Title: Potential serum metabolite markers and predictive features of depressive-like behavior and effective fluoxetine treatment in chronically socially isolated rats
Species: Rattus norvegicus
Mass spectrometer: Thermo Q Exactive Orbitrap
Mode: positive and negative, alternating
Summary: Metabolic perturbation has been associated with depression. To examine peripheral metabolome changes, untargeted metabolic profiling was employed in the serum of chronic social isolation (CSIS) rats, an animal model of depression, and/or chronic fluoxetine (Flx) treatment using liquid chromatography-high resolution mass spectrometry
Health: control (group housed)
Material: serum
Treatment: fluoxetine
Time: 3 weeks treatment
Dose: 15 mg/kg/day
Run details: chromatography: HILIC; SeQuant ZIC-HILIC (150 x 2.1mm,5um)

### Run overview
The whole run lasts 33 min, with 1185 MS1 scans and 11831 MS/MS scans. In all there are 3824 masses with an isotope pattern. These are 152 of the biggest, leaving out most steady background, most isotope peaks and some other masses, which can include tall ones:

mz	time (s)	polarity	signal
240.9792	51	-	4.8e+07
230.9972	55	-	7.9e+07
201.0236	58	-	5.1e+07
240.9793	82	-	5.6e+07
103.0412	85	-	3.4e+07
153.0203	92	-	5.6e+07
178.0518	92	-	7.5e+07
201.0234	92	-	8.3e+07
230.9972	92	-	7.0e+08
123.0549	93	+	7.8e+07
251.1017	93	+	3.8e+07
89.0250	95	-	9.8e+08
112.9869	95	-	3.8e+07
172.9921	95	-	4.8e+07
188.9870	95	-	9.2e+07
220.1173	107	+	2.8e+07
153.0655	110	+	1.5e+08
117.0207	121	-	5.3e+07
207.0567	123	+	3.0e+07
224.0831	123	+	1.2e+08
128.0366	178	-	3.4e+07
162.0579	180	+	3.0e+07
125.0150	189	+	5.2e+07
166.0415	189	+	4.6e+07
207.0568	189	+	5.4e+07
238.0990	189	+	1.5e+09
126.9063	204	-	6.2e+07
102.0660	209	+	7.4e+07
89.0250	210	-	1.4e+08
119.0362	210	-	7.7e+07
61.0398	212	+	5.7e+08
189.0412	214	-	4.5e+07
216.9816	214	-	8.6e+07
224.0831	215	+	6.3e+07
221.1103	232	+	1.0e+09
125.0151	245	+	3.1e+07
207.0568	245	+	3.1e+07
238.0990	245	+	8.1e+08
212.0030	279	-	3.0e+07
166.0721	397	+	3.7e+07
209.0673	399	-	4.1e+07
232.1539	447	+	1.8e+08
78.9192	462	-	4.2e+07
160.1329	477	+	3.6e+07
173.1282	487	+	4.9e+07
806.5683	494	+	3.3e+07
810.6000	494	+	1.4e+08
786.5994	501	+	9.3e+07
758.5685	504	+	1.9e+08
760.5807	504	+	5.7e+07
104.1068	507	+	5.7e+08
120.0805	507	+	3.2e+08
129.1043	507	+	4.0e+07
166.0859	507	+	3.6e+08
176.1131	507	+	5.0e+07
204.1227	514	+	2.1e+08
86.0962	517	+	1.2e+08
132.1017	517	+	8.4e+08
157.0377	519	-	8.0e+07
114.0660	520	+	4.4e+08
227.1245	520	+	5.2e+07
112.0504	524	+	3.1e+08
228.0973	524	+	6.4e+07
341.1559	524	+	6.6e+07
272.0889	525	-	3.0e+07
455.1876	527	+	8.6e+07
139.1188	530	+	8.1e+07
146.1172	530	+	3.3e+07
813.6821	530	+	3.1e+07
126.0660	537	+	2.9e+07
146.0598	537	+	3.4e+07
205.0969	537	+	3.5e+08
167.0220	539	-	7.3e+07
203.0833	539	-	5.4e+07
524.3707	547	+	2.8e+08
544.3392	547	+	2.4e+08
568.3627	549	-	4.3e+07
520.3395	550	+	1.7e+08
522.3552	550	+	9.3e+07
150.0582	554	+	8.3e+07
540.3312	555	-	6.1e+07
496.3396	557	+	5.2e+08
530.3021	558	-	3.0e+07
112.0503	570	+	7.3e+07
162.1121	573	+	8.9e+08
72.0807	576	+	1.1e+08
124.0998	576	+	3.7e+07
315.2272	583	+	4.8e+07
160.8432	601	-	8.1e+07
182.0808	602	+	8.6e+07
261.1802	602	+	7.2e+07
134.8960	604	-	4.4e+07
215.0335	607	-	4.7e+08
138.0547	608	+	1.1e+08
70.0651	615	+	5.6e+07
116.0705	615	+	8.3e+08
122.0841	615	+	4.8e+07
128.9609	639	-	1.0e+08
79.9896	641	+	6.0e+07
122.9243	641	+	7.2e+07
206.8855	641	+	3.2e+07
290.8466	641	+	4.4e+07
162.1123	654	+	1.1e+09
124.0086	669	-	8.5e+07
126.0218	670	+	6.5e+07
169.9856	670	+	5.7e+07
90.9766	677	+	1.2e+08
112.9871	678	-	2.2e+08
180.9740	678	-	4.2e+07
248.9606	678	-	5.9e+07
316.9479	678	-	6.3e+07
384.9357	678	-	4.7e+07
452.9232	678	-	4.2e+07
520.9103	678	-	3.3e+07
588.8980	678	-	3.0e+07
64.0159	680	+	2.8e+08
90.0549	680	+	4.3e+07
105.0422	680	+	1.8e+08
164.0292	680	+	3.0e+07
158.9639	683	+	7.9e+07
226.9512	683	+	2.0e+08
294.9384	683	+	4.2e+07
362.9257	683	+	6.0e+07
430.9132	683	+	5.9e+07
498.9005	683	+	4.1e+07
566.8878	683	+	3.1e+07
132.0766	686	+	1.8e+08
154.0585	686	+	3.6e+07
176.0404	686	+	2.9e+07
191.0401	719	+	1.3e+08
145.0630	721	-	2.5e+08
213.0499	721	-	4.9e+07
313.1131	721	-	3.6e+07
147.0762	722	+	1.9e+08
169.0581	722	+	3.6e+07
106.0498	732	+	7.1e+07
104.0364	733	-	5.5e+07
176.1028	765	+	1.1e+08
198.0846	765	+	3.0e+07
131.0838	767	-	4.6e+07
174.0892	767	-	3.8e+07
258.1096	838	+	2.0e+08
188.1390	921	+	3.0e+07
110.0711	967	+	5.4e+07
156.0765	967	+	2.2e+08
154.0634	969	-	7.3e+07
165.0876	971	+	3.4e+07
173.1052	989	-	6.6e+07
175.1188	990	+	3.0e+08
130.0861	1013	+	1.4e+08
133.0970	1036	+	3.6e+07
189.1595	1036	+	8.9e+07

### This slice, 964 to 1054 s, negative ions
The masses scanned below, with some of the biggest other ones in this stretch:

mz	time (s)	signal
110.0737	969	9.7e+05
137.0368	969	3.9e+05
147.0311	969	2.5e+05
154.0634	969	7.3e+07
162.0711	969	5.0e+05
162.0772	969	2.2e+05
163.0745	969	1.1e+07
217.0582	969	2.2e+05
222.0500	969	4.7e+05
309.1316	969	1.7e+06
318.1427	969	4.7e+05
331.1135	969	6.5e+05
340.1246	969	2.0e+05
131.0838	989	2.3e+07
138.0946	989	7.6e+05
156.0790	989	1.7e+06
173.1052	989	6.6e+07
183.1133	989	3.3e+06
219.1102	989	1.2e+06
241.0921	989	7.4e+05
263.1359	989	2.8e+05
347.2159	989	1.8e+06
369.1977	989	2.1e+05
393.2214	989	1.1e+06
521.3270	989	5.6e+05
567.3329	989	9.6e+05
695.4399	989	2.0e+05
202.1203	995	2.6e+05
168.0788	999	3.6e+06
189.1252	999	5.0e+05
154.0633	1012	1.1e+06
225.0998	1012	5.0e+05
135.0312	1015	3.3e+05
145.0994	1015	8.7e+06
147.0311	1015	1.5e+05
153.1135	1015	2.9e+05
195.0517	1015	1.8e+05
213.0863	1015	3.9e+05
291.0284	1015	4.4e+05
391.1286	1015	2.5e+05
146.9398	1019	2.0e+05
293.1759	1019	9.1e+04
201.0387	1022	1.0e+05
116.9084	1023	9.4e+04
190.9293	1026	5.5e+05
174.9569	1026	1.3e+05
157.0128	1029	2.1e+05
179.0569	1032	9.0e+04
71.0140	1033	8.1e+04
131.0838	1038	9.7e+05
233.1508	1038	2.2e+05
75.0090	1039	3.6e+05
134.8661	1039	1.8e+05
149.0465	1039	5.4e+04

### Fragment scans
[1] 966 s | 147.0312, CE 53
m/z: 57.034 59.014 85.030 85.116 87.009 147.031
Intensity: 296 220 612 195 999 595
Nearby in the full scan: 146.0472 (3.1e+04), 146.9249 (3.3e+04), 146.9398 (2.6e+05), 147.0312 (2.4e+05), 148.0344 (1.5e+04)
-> Ion formula C5H7O5-; adduct and structure open. Confidence 0.92.
Peak assignments: 147.031 C5H7O5- precursor; 87.009 C3H3O3-; 85.030 C4H5O2-; 59.014 C2H3O2-; 57.034 C3H5O-

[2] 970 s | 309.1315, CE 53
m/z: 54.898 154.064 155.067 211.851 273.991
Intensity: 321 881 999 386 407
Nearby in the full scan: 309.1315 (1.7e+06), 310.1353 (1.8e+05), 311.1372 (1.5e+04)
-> Ion formula C12H17N6O4-; adduct and structure open. Confidence 0.98. Likely class: Carboxylic acids and derivatives. Another ion of the same compound would help confirm this.
Peak assignments: 154.064 C6H8N3O2-

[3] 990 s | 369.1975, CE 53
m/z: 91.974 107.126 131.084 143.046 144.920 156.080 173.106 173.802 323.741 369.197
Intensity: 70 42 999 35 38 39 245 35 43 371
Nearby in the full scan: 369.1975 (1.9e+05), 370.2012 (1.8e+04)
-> Best ion formula, uncertain: C12H26N8NaO4-. Another ion of the same compound would help confirm this. Confidence 0.80.

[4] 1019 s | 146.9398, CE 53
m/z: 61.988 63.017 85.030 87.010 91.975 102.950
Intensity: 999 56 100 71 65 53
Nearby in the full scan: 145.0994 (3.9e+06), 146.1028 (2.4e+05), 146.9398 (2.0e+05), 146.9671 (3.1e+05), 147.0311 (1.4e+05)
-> Reads as inorganic or metal-containing ion. This scan alone may not settle the call. Confidence 0.78. The spectrum may be mixed.

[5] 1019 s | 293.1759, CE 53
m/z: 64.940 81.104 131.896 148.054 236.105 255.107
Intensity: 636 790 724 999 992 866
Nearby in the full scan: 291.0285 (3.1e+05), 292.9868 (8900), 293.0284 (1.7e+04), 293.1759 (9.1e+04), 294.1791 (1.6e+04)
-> Best ion formula, uncertain: C17H25O4-. This scan alone may not settle the call. Much of the strong signal is not assigned to this ion.

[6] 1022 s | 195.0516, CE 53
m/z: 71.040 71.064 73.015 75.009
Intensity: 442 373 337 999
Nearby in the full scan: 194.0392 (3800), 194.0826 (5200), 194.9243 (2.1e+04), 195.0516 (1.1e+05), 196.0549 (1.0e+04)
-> Best ion formula, uncertain: C7H7N4O3-. Confidence 0.51.
Peak assignments: 75.009 C2H3O3-

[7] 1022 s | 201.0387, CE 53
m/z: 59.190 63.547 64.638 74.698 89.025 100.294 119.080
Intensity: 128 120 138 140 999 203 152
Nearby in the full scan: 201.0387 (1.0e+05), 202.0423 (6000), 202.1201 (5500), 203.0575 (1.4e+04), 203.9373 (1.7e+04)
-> Best ion formula, uncertain: C7H6N4NaO2-. Another ion of the same compound would help confirm this. Confidence 0.87.

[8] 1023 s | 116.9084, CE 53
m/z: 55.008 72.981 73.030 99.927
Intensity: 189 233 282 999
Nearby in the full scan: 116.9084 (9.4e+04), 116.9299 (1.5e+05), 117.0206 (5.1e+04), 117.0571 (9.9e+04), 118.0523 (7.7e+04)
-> Reads as inorganic or metal-containing ion. Confidence 0.65. The spectrum may be mixed.

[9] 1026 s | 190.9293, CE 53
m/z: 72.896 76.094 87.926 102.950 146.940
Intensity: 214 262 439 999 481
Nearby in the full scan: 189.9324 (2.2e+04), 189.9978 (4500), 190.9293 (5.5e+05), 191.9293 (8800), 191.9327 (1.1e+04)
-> Reads as inorganic or metal-containing ion. Confidence 0.65.

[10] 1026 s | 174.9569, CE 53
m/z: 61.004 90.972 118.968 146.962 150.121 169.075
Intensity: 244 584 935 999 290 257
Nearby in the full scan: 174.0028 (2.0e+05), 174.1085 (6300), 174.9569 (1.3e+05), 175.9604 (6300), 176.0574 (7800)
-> Probably not a sample metabolite as such: calcium adduct ion, CaC3H3O6-. Confidence 0.89.

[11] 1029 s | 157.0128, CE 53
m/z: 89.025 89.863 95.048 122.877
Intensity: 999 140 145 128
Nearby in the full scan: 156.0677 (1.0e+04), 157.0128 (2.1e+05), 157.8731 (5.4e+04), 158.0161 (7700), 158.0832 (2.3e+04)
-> Best ion formula, uncertain: C5H2N4NaO-. Another ion of the same compound would help confirm this. Much of the strong signal is not assigned to this ion.

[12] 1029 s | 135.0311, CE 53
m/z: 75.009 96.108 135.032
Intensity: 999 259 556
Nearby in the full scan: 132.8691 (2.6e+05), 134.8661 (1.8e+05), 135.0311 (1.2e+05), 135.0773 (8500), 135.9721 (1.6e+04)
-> Best ion formula, uncertain: C5H3N4O-. This scan alone may not settle the call. The spectrum may be mixed.

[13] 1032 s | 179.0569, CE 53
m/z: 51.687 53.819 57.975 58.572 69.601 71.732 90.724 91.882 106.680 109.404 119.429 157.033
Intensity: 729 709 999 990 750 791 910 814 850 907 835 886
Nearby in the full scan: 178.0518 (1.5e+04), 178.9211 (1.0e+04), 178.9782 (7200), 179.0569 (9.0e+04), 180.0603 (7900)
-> Best ion formula, uncertain: C7H7N4O2-. This scan alone may not settle the call. Much of the strong signal is not assigned to this ion.

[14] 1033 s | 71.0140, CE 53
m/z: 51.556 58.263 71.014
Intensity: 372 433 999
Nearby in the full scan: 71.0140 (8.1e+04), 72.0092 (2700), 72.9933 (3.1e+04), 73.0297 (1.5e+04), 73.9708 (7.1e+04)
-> Best ion formula, uncertain: C3H3O2-. Another ion of the same compound would help confirm this.

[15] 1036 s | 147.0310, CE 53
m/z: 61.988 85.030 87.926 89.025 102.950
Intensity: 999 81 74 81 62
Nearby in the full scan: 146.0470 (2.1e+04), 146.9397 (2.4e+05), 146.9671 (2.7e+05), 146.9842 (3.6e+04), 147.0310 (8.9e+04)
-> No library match. No confident formula. The spectrum may be mixed.

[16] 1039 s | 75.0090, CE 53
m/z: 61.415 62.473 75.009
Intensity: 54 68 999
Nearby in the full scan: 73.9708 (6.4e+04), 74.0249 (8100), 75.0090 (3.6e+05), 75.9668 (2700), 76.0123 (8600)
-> Ion formula C2H3O3-; adduct and structure open. This scan alone may not settle the call.

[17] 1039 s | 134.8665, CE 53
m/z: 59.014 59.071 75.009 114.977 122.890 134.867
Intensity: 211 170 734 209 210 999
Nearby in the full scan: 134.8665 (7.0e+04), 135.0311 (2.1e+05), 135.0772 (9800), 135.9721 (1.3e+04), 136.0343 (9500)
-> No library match. No confident formula. The spectrum may be mixed.

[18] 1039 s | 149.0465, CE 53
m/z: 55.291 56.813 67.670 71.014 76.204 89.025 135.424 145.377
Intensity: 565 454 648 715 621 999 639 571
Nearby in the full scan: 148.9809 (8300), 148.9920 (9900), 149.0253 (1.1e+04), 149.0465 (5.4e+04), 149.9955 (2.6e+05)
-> Best ion formula, uncertain: C6H5N4O-. Another ion of the same compound would help confirm this. Much of the strong signal is not assigned to this ion.

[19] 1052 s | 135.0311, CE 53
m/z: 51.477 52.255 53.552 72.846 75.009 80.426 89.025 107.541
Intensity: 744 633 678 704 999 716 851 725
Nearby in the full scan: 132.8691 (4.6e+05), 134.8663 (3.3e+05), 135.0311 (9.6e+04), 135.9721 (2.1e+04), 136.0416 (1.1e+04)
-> Best ion formula, uncertain: C5H3N4O-. This scan alone may not settle the call. The spectrum may be mixed.

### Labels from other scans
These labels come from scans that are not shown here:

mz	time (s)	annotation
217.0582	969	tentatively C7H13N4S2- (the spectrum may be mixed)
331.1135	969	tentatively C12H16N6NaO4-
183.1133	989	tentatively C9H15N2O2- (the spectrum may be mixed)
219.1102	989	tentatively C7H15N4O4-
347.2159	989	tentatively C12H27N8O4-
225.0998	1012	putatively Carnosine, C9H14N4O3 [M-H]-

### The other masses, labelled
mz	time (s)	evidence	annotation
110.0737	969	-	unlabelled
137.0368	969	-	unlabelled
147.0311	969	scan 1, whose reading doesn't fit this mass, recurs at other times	unlabelled (perhaps background, or a peak's tail)
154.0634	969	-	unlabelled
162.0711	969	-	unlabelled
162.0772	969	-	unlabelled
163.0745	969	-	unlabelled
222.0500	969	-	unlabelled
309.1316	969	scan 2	probably C12H17N6O4-
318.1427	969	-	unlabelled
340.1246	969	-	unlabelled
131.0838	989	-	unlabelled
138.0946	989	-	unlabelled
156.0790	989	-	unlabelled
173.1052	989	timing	probably [M-H]- of the molecule that gives 219.1102 (tentatively C6H14N4O2)
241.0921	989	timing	probably [M-H+HCOONa]- of the molecule that gives 219.1102 (tentatively C6H14N4O2)
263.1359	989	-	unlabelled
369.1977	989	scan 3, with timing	probably [M+Na-2H]- of the molecule that gives 347.2159 (tentatively C12H28N8O4)
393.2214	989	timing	probably [M+HCOO]- of the molecule that gives 347.2159 (tentatively C12H28N8O4)
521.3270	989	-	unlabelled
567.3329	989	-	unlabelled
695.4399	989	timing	probably [2M-H]- of the molecule that gives 347.2159 (tentatively C12H28N8O4)
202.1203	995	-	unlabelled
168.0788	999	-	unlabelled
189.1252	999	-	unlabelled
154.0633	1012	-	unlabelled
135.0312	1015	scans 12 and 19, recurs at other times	tentatively C5H3N4O- (the spectrum may be mixed) (perhaps background, or a peak's tail)
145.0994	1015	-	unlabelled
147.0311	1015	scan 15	unlabelled
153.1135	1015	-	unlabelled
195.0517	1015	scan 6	tentatively C7H7N4O3-
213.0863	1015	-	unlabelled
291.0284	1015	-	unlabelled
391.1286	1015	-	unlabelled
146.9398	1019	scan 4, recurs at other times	probably an inorganic or metal-containing ion (perhaps background, or a peak's tail)
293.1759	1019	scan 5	tentatively C17H25O4- (the spectrum may be mixed)
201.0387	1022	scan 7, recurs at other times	tentatively C7H6N4NaO2- (perhaps background, or a peak's tail)
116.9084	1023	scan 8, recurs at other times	probably an inorganic or metal-containing ion (perhaps background, or a peak's tail)
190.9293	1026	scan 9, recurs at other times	probably an inorganic or metal-containing ion (perhaps background, or a peak's tail)
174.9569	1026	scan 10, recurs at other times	probably a calcium adduct ion (perhaps background, or a peak's tail)
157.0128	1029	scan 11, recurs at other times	tentatively C5H2N4NaO- (the spectrum may be mixed) (perhaps background, or a peak's tail)
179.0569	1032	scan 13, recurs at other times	tentatively C7H7N4O2- (the spectrum may be mixed) (perhaps background, or a peak's tail)
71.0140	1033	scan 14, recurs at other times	tentatively C3H3O2- (perhaps background, or a peak's tail)
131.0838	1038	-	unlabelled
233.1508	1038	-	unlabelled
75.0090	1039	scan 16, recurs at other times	probably C2H3O3- (perhaps background, or a peak's tail)
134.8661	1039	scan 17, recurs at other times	unlabelled (perhaps background, or a peak's tail)
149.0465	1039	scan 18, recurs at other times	tentatively C6H5N4O- (the spectrum may be mixed) (perhaps background, or a peak's tail)

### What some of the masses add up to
- At 989 s, 4 masses probably come from one molecule, C12H28N8O4: 347.2159 [M-H]-, 393.2214 [M+HCOO]-, 369.1977 [M+Na-2H]- and 695.4399 [2M-H]-.
- At 989 s, 3 masses probably come from one molecule, C6H14N4O2: 219.1102 [M+HCOO]-, 173.1052 [M-H]- and 241.0921 [M-H+HCOONa]-.